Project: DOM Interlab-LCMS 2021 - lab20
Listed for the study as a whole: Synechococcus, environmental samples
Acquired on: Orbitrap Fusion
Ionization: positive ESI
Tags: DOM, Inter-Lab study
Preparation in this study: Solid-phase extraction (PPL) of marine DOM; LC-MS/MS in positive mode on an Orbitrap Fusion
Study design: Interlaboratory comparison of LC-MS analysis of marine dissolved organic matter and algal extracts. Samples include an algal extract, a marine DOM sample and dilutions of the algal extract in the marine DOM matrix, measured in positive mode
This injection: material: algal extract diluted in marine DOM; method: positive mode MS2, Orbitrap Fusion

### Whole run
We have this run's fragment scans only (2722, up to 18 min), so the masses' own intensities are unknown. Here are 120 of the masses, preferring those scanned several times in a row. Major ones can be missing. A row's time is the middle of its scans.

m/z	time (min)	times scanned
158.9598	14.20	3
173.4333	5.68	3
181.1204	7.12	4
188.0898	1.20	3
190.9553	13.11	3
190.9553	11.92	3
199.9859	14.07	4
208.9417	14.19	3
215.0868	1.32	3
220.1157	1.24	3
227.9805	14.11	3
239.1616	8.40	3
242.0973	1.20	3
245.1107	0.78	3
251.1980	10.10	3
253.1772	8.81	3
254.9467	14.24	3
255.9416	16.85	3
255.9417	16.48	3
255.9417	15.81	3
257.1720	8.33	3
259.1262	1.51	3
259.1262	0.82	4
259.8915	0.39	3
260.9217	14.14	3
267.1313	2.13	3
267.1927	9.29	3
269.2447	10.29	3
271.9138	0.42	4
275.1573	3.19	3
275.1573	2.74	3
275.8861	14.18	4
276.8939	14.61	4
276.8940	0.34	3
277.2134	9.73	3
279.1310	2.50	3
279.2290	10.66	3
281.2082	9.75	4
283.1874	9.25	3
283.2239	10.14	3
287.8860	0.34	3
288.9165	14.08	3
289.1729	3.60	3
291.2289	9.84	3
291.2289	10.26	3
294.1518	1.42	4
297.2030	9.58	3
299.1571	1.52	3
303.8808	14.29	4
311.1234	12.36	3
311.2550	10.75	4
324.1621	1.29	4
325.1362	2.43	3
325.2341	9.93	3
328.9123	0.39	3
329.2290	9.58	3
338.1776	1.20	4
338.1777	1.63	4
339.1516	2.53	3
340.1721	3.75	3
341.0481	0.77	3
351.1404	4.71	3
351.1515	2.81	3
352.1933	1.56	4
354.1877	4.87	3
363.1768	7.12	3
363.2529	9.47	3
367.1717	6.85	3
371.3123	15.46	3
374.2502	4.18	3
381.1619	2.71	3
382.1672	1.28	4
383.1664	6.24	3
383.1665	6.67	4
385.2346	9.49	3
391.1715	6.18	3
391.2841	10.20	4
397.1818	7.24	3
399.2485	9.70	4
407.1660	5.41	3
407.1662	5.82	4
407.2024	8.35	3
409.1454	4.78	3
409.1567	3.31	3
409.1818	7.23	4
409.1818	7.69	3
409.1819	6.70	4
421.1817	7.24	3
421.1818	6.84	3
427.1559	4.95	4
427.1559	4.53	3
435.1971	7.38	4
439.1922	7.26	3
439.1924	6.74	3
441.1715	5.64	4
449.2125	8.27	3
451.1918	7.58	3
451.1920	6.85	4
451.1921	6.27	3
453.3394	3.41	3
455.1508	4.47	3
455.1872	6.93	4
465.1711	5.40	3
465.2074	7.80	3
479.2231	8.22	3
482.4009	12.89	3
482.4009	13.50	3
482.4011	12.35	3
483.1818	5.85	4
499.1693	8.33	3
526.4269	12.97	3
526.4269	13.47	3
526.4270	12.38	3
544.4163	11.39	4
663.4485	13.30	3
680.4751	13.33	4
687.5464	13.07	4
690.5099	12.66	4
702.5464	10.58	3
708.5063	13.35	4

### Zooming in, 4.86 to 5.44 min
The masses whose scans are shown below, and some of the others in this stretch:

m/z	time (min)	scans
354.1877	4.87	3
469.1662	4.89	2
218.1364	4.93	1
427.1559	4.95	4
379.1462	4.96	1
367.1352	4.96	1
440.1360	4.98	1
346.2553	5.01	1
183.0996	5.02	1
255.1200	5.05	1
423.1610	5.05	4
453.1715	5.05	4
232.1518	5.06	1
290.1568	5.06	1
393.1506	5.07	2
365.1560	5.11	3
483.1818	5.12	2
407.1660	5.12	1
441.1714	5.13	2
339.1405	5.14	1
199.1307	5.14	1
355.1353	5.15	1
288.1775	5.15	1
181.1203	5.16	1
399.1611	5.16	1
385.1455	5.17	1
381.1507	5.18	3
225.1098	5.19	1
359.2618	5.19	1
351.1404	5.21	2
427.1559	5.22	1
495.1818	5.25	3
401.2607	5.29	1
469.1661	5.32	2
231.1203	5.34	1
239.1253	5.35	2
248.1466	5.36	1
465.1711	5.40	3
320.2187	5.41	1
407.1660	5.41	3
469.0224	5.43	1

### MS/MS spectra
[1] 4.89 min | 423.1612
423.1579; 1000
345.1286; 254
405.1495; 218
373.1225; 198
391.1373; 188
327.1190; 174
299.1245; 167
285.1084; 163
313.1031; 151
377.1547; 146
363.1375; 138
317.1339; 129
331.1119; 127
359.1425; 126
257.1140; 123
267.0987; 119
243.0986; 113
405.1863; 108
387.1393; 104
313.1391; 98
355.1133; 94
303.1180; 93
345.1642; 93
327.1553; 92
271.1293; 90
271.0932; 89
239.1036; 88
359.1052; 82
Ion C21H27O9+, likely [M+H]+ of C21H26O9; structure open. Estimated probability 0.87.
Peak formulas, by exact mass: 423.1579 C21H27O9+ precursor; 405.1495 C21H25O8+ loss of H2O; 387.1393 C21H23O7+ loss of 2 H2O; 377.1547 C20H25O7+ loss of CH2O2; 355.1133 C20H19O6+; 345.1286 C19H21O6+ loss of C2H6O3; 327.1553 C20H23O4+ loss of CH4O5; 327.1190 C19H19O5+; 317.1339 C18H21O5+; 313.1391 C19H21O4+; 313.1031 C18H17O5+; 299.1245 C18H19O4+; 285.1084 C17H17O4+; 271.1293 C17H19O3+; 271.0932 C16H15O4+; 257.1140 C16H17O3+; 243.0986 C15H15O3+; 239.1036 C16H15O2+

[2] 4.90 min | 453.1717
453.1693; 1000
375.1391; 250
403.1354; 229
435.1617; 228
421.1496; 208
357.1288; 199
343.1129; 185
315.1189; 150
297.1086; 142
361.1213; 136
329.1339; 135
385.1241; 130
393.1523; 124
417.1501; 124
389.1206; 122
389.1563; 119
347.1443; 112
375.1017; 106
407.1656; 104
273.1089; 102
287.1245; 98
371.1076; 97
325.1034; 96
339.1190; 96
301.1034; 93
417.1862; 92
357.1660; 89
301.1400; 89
Ion C22H29O10+, likely [M+H]+ of C22H28O10; structure open. Estimated probability 0.89.
Peak formulas, by exact mass: 453.1693 C22H29O10+ precursor; 417.1501 C22H25O8+ loss of 2 H2O; 407.1656 C21H27O8+ loss of CH2O2; 385.1241 C21H21O7+; 375.1391 C20H23O7+ loss of C2H6O3; 371.1076 C20H19O7+; 357.1660 C21H25O5+ loss of CH4O5; 357.1288 C20H21O6+; 347.1443 C19H23O6+; 343.1129 C19H19O6+; 339.1190 C20H19O5+; 329.1339 C19H21O5+; 325.1034 C19H17O5+; 315.1189 C18H19O5+; 301.1400 C18H21O4+; 301.1034 C17H17O5+; 287.1245 C17H19O4+; 273.1089 C16H17O4+

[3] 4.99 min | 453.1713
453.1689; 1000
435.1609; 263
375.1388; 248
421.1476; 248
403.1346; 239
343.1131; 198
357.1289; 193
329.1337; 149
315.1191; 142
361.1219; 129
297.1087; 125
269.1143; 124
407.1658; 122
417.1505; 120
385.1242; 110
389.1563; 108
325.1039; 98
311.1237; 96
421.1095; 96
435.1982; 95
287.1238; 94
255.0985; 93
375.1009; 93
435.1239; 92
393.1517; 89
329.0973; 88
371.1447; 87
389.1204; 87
Ion C22H29O10+, likely [M+H]+ of C22H28O10; structure open. Estimated probability 0.84.
Peak formulas, by exact mass: 453.1689 C22H29O10+ precursor; 435.1609 C22H27O9+ loss of H2O; 417.1505 C22H25O8+ loss of 2 H2O; 407.1658 C21H27O8+ loss of CH2O2; 403.1346 C21H23O8+; 385.1242 C21H21O7+; 375.1388 C20H23O7+ loss of C2H6O3; 371.1447 C21H23O6+; 357.1289 C20H21O6+; 343.1131 C19H19O6+; 329.1337 C19H21O5+; 325.1039 C19H17O5+; 315.1191 C18H19O5+; 311.1237 C19H19O4+; 287.1238 C17H19O4+; 269.1143 C17H17O3+; 255.0985 C16H15O3+

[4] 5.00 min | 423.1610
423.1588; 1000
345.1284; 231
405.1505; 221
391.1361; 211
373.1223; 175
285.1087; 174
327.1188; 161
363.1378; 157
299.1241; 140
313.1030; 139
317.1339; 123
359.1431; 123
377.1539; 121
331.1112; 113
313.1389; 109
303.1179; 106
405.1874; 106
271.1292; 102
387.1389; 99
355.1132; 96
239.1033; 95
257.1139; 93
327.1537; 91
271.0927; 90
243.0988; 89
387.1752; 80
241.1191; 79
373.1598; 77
Ion C21H27O9+, likely [M+H]+ of C21H26O9; structure open. Estimated probability 0.86.
Peak formulas, by exact mass: 423.1588 C21H27O9+ precursor; 405.1505 C21H25O8+ loss of H2O; 387.1389 C21H23O7+ loss of 2 H2O; 377.1539 C20H25O7+ loss of CH2O2; 355.1132 C20H19O6+; 345.1284 C19H21O6+ loss of C2H6O3; 327.1188 C19H19O5+; 317.1339 C18H21O5+; 313.1389 C19H21O4+; 313.1030 C18H17O5+; 299.1241 C18H19O4+; 285.1087 C17H17O4+; 271.1292 C17H19O3+; 271.0927 C16H15O4+; 257.1139 C16H17O3+; 243.0988 C15H15O3+; 241.1191 C16H17O2+; 239.1033 C16H15O2+

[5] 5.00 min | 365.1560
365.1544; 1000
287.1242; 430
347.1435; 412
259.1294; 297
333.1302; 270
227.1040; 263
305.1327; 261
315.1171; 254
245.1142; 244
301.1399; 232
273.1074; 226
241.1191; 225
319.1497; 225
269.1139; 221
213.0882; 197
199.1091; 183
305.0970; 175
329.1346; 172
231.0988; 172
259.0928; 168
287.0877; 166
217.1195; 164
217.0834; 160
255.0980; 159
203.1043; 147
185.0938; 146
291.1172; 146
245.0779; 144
Ion C19H25O7+, likely [M+H]+ of C19H24O7; structure open. Estimated probability 0.86.
Peak formulas, by exact mass: 365.1544 C19H25O7+ precursor; 333.1302 C18H21O6+ loss of CH4O; 329.1346 C19H21O5+ loss of 2 H2O; 319.1497 C18H23O5+ loss of CH2O2; 301.1399 C18H21O4+ loss of CH2O2 + H2O; 287.1242 C17H19O4+ loss of C2H6O3; 287.0877 C16H15O5+; 269.1139 C17H17O3+; 259.1294 C16H19O3+; 259.0928 C15H15O4+; 255.0980 C16H15O3+; 245.1142 C15H17O3+; 245.0779 C14H13O4+; 241.1191 C16H17O2+; 231.0988 C14H15O3+; 227.1040 C15H15O2+; 217.1195 C14H17O2+; 217.0834 C13H13O3+; 213.0882 C14H13O2+; 203.1043 C13H15O2+; 199.1091 C14H15O+; 185.0938 C13H13O+

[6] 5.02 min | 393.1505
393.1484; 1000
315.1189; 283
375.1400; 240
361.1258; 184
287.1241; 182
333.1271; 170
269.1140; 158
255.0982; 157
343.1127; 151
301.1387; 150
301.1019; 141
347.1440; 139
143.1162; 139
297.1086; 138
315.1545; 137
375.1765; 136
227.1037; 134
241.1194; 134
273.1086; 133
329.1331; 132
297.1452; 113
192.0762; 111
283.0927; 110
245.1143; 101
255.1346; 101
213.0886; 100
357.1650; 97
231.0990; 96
Ion C20H25O8+, likely [M+H]+ of C20H24O8; structure open. Estimated probability 0.86.
Peak formulas, by exact mass: 393.1484 C20H25O8+ precursor; 375.1400 C20H23O7+ loss of H2O; 347.1440 C19H23O6+ loss of CH2O2; 343.1127 C19H19O6+; 315.1545 C19H23O4+ loss of CH2O4; 315.1189 C18H19O5+ loss of C2H6O3; 297.1452 C19H21O3+ loss of CH4O5; 297.1086 C18H17O4+; 287.1241 C17H19O4+; 283.0927 C17H15O4+; 273.1086 C16H17O4+; 269.1140 C17H17O3+; 255.1346 C17H19O2+; 255.0982 C16H15O3+; 245.1143 C15H17O3+; 241.1194 C16H17O2+; 231.0990 C14H15O3+; 227.1037 C15H15O2+; 213.0886 C14H13O2+; 192.0762 C11H12O3+•

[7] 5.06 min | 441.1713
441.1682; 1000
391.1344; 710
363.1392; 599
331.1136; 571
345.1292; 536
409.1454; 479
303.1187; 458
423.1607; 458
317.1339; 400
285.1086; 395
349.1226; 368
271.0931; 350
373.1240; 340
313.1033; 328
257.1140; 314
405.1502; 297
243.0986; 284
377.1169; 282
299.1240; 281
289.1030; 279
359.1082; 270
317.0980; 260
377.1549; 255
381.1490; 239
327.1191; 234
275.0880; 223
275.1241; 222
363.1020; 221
Ion C21H29O10+, likely [M+H]+ of C21H28O10; structure open. Estimated probability 0.86.
Peak formulas, by exact mass: 441.1682 C21H29O10+ precursor; 423.1607 C21H27O9+ loss of H2O; 409.1454 C20H25O9+ loss of CH4O; 405.1502 C21H25O8+ loss of 2 H2O; 391.1344 C20H23O8+; 381.1490 C19H25O8+ loss of C2H4O2; 377.1549 C20H25O7+ loss of CH2O2 + H2O; 373.1240 C20H21O7+; 363.1392 C19H23O7+ loss of C2H6O3; 363.1020 C18H19O8+; 359.1082 C19H19O7+; 345.1292 C19H21O6+; 331.1136 C18H19O6+; 327.1191 C19H19O5+; 317.1339 C18H21O5+; 313.1033 C18H17O5+; 303.1187 C17H19O5+; 299.1240 C18H19O4+; 289.1030 C16H17O5+; 275.1241 C16H19O4+; 275.0880 C15H15O5+; 257.1140 C16H17O3+; 243.0986 C15H15O3+

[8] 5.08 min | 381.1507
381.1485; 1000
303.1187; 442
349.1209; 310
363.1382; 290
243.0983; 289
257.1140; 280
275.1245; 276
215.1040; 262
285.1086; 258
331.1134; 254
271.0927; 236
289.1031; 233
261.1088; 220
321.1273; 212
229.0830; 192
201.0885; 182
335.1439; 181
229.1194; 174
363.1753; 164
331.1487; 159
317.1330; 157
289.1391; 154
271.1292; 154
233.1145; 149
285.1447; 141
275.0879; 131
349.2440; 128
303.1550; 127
Ion C19H25O8+, likely [M+H]+ of C19H24O8; structure open. Estimated probability 0.86.
Peak formulas, by exact mass: 381.1485 C19H25O8+ precursor; 335.1439 C18H23O6+ loss of CH2O2; 331.1134 C18H19O6+; 303.1550 C18H23O4+ loss of CH2O4; 303.1187 C17H19O5+ loss of C2H6O3; 289.1391 C17H21O4+ loss of C2H4O4; 289.1031 C16H17O5+ loss of C3H8O3; 285.1447 C18H21O3+ loss of CH4O5; 285.1086 C17H17O4+; 275.1245 C16H19O4+; 275.0879 C15H15O5+; 271.1292 C17H19O3+; 271.0927 C16H15O4+; 261.1088 C15H17O4+; 257.1140 C16H17O3+; 243.0983 C15H15O3+; 233.1145 C14H17O3+; 229.1194 C15H17O2+; 229.0830 C14H13O3+; 215.1040 C14H15O2+; 201.0885 C13H13O2+

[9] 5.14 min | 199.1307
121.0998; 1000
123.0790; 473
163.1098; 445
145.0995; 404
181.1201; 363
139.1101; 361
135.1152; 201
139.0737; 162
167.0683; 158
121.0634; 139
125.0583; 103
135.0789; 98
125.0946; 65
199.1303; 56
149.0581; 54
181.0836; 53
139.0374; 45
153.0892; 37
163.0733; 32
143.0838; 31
Composition C11H19O3+; not identified further. Estimated probability 1.00.
Peak formulas, by exact mass: 199.1303 C11H19O3+ precursor; 181.1201 C11H17O2+ loss of H2O; 163.1098 C11H15O+ loss of 2 H2O; 145.0995 C11H13+ loss of 3 H2O; 139.1101 C9H15O+ loss of C2H4O2; 139.0737 C8H11O2+ loss of C3H8O; 135.1152 C10H15+ loss of CH2O2 + H2O; 135.0789 C9H11O+; 125.0946 C8H13O+ loss of C3H6O2; 125.0583 C7H9O2+ loss of C4H10O; 123.0790 C8H11O+ loss of C3H8O2; 121.0998 C9H13+ loss of C2H6O3; 121.0634 C8H9O+

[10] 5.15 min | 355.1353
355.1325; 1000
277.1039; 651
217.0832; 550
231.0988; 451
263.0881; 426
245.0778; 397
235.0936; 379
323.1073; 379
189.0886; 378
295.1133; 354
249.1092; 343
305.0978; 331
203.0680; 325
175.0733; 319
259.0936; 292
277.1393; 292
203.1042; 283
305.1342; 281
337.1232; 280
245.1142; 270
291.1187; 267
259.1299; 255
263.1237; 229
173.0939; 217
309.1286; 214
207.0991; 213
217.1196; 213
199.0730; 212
Ion C17H23O8+, likely [M+H]+ of C17H22O8; structure open. Estimated probability 0.95.
Peak formulas, by exact mass: 355.1325 C17H23O8+ precursor; 337.1232 C17H21O7+ loss of H2O; 309.1286 C16H21O6+ loss of CH2O2; 305.0978 C16H17O6+; 295.1133 C15H19O6+ loss of C2H4O2; 291.1187 C16H19O5+ loss of CH2O2 + H2O; 277.1393 C16H21O4+ loss of CH2O4; 277.1039 C15H17O5+ loss of C2H6O3; 263.1237 C15H19O4+ loss of C2H4O4; 263.0881 C14H15O5+ loss of C3H8O3; 259.1299 C16H19O3+ loss of CH4O5; 259.0936 C15H15O4+; 249.1092 C14H17O4+; 245.1142 C15H17O3+; 245.0778 C14H13O4+; 235.0936 C13H15O4+; 231.0988 C14H15O3+; 217.1196 C14H17O2+; 217.0832 C13H13O3+; 207.0991 C12H15O3+; 203.1042 C13H15O2+; 203.0680 C12H11O3+; 189.0886 C12H13O2+; 175.0733 C11H11O2+; 173.0939 C12H13O+

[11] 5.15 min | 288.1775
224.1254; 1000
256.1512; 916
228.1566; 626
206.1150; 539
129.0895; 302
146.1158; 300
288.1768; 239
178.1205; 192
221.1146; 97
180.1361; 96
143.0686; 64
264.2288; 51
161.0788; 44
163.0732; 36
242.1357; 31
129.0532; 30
Composition C14H26NO5+; not identified further. A better scan would help confirm this. Estimated probability 0.94.
Peak formulas, by exact mass: 288.1768 C14H26NO5+ precursor; 256.1512 C13H22NO4+ loss of CH4O; 228.1566 C12H22NO3+ loss of C2H4O2; 224.1254 C12H18NO3+; 221.1146 C13H17O3+; 206.1150 C12H16NO2+; 180.1361 C11H18NO+; 178.1205 C11H16NO+; 161.0788 C7H13O4+; 146.1158 C7H16NO2+; 143.0686 C7H11O3+; 129.0895 C7H13O2+

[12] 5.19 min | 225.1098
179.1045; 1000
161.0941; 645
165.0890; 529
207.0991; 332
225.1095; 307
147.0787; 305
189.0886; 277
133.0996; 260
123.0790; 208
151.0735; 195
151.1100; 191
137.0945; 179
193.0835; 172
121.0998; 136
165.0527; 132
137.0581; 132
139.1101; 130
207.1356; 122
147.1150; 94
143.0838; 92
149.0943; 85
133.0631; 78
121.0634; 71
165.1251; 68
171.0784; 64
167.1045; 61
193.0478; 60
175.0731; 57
Ion C12H17O4+, likely [M+H]+ of C12H16O4; structure open. Estimated probability 0.86.
Peak formulas, by exact mass: 225.1095 C12H17O4+ precursor; 207.0991 C12H15O3+ loss of H2O; 193.0835 C11H13O3+ loss of CH4O; 189.0886 C12H13O2+ loss of 2 H2O; 179.1045 C11H15O2+ loss of CH2O2; 175.0731 C11H11O2+; 171.0784 C12H11O+ loss of 3 H2O; 167.1045 C10H15O2+ loss of C2H2O2; 165.0890 C10H13O2+ loss of C2H4O2; 165.0527 C9H9O3+ loss of C3H8O; 161.0941 C11H13O+ loss of CH2O2 + H2O; 151.1100 C10H15O+ loss of C2H2O3; 151.0735 C9H11O2+ loss of C3H6O2; 149.0943 C10H13O+ loss of C2H4O3; 147.1150 C11H15+ loss of CH2O4; 147.0787 C10H11O+ loss of C2H6O3; 143.0838 C11H11+; 139.1101 C9H15O+ loss of C3H2O3; 137.0945 C9H13O+ loss of C3H4O3; 137.0581 C8H9O2+ loss of C4H8O2; 133.0996 C10H13+ loss of C2H4O4; 133.0631 C9H9O+ loss of C3H8O3; 123.0790 C8H11O+; 121.0998 C9H13+; 121.0634 C8H9O+

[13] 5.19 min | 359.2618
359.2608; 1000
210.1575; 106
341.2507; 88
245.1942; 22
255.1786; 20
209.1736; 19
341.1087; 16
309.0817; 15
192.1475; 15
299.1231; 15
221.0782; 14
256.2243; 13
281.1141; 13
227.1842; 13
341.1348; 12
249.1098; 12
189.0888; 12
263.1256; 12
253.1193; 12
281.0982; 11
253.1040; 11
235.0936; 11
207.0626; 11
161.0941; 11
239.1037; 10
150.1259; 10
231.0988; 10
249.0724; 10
Best ion formula, uncertain: C17H35N4O4+. Estimated probability 0.56.
Peak formulas, by exact mass: 359.2608 C17H35N4O4+ precursor; 341.2507 C17H33N4O3+ loss of H2O; 256.2243 C15H30NO2+; 255.1786 C12H23N4O2+; 245.1942 C11H25N4O2+; 227.1842 C11H23N4O+; 210.1575 C11H20N3O+; 209.1736 C11H21N4+; 192.1475 C11H18N3+; 189.0888 C12H13O2+; 161.0941 C11H13O+; 150.1259 C10H16N+

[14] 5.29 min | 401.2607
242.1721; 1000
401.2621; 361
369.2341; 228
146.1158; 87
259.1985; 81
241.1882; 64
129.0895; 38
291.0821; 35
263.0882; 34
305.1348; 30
Best ion formula, uncertain: C20H37N2O6+. Estimated probability 0.80.
Possible structures for C20H36N2O6 [M+H]+ (probability): CCC(CC)C(NC(C)=O)C1C(NC(=O)OC(C)(C)C)CC(C(=O)OC)C1O (0.13); COC(=O)CCCCC(=O)NCCCCCCNC(=O)CCCCC(=O)OC (0.06); O=C(O)CCCCCC(=O)NCCCCCCNC(=O)CCCCCC(=O)O (0.05); not listed (0.76)
Peak formulas, by exact mass: 401.2621 C20H37N2O6+ precursor; 369.2341 C19H33N2O5+ loss of CH4O; 259.1985 C13H27N2O3+; 242.1721 C13H24NO3+; 241.1882 C13H25N2O2+; 146.1158 C7H16NO2+

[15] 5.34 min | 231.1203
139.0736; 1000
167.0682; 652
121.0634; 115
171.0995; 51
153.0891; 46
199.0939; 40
Ion C11H19O5+, likely [M+H]+ of C11H18O5; structure open. Estimated probability 0.98.
Possible structures for C11H18O5 [M+H]+ (probability): dimethyl 4-oxononanedioate, COC(=O)CCCCC(=O)CCC(=O)OC (0.18); not listed (0.82)
Peak formulas, by exact mass: 199.0939 C10H15O4+ loss of CH4O; 171.0995 C9H15O3+ loss of C2H4O2; 167.0682 C9H11O3+; 153.0891 C9H13O2+ loss of C2H6O3; 139.0736 C8H11O2+ loss of C3H8O3; 121.0634 C8H9O+

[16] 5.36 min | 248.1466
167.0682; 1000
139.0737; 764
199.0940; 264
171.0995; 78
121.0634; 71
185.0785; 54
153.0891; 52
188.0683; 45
Elutes with scan 15, and together they fit one molecule, C11H18O5, as [M+H]+ there and [M+NH4]+ here. So this ion is probably C11H22NO5+.
Peak formulas, by exact mass: 199.0940 C10H15O4+; 185.0785 C9H13O4+; 171.0995 C9H15O3+ loss of C2H7NO2; 167.0682 C9H11O3+; 153.0891 C9H13O2+; 139.0737 C8H11O2+; 121.0634 C8H9O+

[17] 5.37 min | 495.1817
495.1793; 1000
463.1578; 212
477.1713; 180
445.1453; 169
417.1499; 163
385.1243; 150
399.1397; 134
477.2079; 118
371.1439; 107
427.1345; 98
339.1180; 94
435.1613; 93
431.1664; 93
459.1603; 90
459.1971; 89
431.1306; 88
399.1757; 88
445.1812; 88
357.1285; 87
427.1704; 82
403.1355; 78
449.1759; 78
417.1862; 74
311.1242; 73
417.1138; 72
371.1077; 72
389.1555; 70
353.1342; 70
Best ion formula, uncertain: C24H31O11+. Estimated probability 0.81.
Peak formulas, by exact mass: 495.1793 C24H31O11+ precursor; 477.1713 C24H29O10+ loss of H2O; 459.1603 C24H27O9+ loss of 2 H2O; 449.1759 C23H29O9+ loss of CH2O2; 445.1453 C23H25O9+; 431.1664 C23H27O8+ loss of CH2O2 + H2O; 427.1345 C23H23O8+; 417.1862 C23H29O7+ loss of CH2O4; 417.1499 C22H25O8+ loss of C2H6O3; 417.1138 C21H21O9+; 399.1757 C23H27O6+ loss of CH4O5; 399.1397 C22H23O7+; 389.1555 C21H25O7+; 385.1243 C21H21O7+; 371.1439 C21H23O6+; 357.1285 C20H21O6+; 353.1342 C21H21O5+; 311.1242 C19H19O4+

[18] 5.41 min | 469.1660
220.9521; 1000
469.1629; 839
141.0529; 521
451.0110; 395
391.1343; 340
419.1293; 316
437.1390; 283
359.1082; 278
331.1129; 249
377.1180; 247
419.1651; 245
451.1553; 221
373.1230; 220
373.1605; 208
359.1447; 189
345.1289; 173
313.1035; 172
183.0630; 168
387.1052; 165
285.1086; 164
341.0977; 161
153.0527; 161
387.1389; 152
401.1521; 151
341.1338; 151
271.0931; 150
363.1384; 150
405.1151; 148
Best ion formula, uncertain: C22H29O11+. Estimated probability 0.52.
Peak formulas, by exact mass: 469.1629 C22H29O11+ precursor; 451.1553 C22H27O10+ loss of H2O; 437.1390 C21H25O10+ loss of CH4O; 419.1293 C21H23O9+; 391.1343 C20H23O8+ loss of C2H6O3; 387.1389 C21H23O7+; 377.1180 C19H21O8+ loss of C3H8O3; 373.1605 C21H25O6+ loss of CH4O5; 373.1230 C20H21O7+; 363.1384 C19H23O7+; 359.1447 C20H23O6+; 359.1082 C19H19O7+; 345.1289 C19H21O6+; 341.1338 C20H21O5+; 341.0977 C19H17O6+; 331.1129 C18H19O6+; 285.1086 C17H17O4+; 271.0931 C16H15O4+; 183.0630 C9H11O4+; 153.0527 C8H9O3+; 141.0529 C7H9O3+

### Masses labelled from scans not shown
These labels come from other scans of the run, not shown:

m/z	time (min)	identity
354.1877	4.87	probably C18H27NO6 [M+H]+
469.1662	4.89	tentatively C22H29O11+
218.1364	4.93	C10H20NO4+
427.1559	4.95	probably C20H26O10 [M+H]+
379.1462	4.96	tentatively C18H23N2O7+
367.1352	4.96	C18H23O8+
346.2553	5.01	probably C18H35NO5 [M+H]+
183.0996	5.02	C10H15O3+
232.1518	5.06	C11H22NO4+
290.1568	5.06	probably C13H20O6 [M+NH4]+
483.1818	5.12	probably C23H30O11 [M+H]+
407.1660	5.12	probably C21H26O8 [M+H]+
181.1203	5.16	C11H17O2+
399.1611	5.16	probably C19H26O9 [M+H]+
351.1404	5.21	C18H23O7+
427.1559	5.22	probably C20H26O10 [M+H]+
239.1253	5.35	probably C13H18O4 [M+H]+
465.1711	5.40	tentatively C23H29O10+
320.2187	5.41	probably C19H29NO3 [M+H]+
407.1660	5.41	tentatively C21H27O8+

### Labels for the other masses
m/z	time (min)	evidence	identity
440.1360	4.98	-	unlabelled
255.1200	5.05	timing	probably [M+H-H2O]+ of the molecule that gives 290.1568 (C13H20O6)
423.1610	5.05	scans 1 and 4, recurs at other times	probably C21H26O9 [M+H]+ (perhaps background, or a peak's tail)
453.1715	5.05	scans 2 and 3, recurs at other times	probably C22H28O10 [M+H]+ (perhaps background, or a peak's tail)
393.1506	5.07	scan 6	probably C20H24O8 [M+H]+
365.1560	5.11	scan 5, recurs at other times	probably C19H24O7 [M+H]+ (perhaps background, or a peak's tail)
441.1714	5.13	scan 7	probably C21H28O10 [M+H]+
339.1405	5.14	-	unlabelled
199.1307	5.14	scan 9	C11H19O3+
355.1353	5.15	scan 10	probably C17H22O8 [M+H]+
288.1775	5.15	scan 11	probably C14H26NO5+
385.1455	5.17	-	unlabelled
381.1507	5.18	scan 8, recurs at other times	probably C19H24O8 [M+H]+ (perhaps background, or a peak's tail)
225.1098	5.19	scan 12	probably C12H16O4 [M+H]+
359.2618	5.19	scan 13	tentatively C17H35N4O4+
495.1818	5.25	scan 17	tentatively C24H31O11+
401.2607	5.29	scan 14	tentatively C20H37N2O6+
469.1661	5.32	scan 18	tentatively C22H29O11+
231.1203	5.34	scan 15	probably C11H18O5 [M+H]+
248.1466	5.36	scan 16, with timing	probably [M+NH4]+ of the molecule that gives 231.1203 (C11H18O5)
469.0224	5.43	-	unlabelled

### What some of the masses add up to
- At 5.06 min, 2 masses probably come from one molecule, C13H20O6: 290.1568 [M+NH4]+ and 255.1200 [M+H-H2O]+.
- At 5.34 min, 2 masses probably come from one molecule, C11H18O5: 231.1203 [M+H]+ and 248.1466 [M+NH4]+.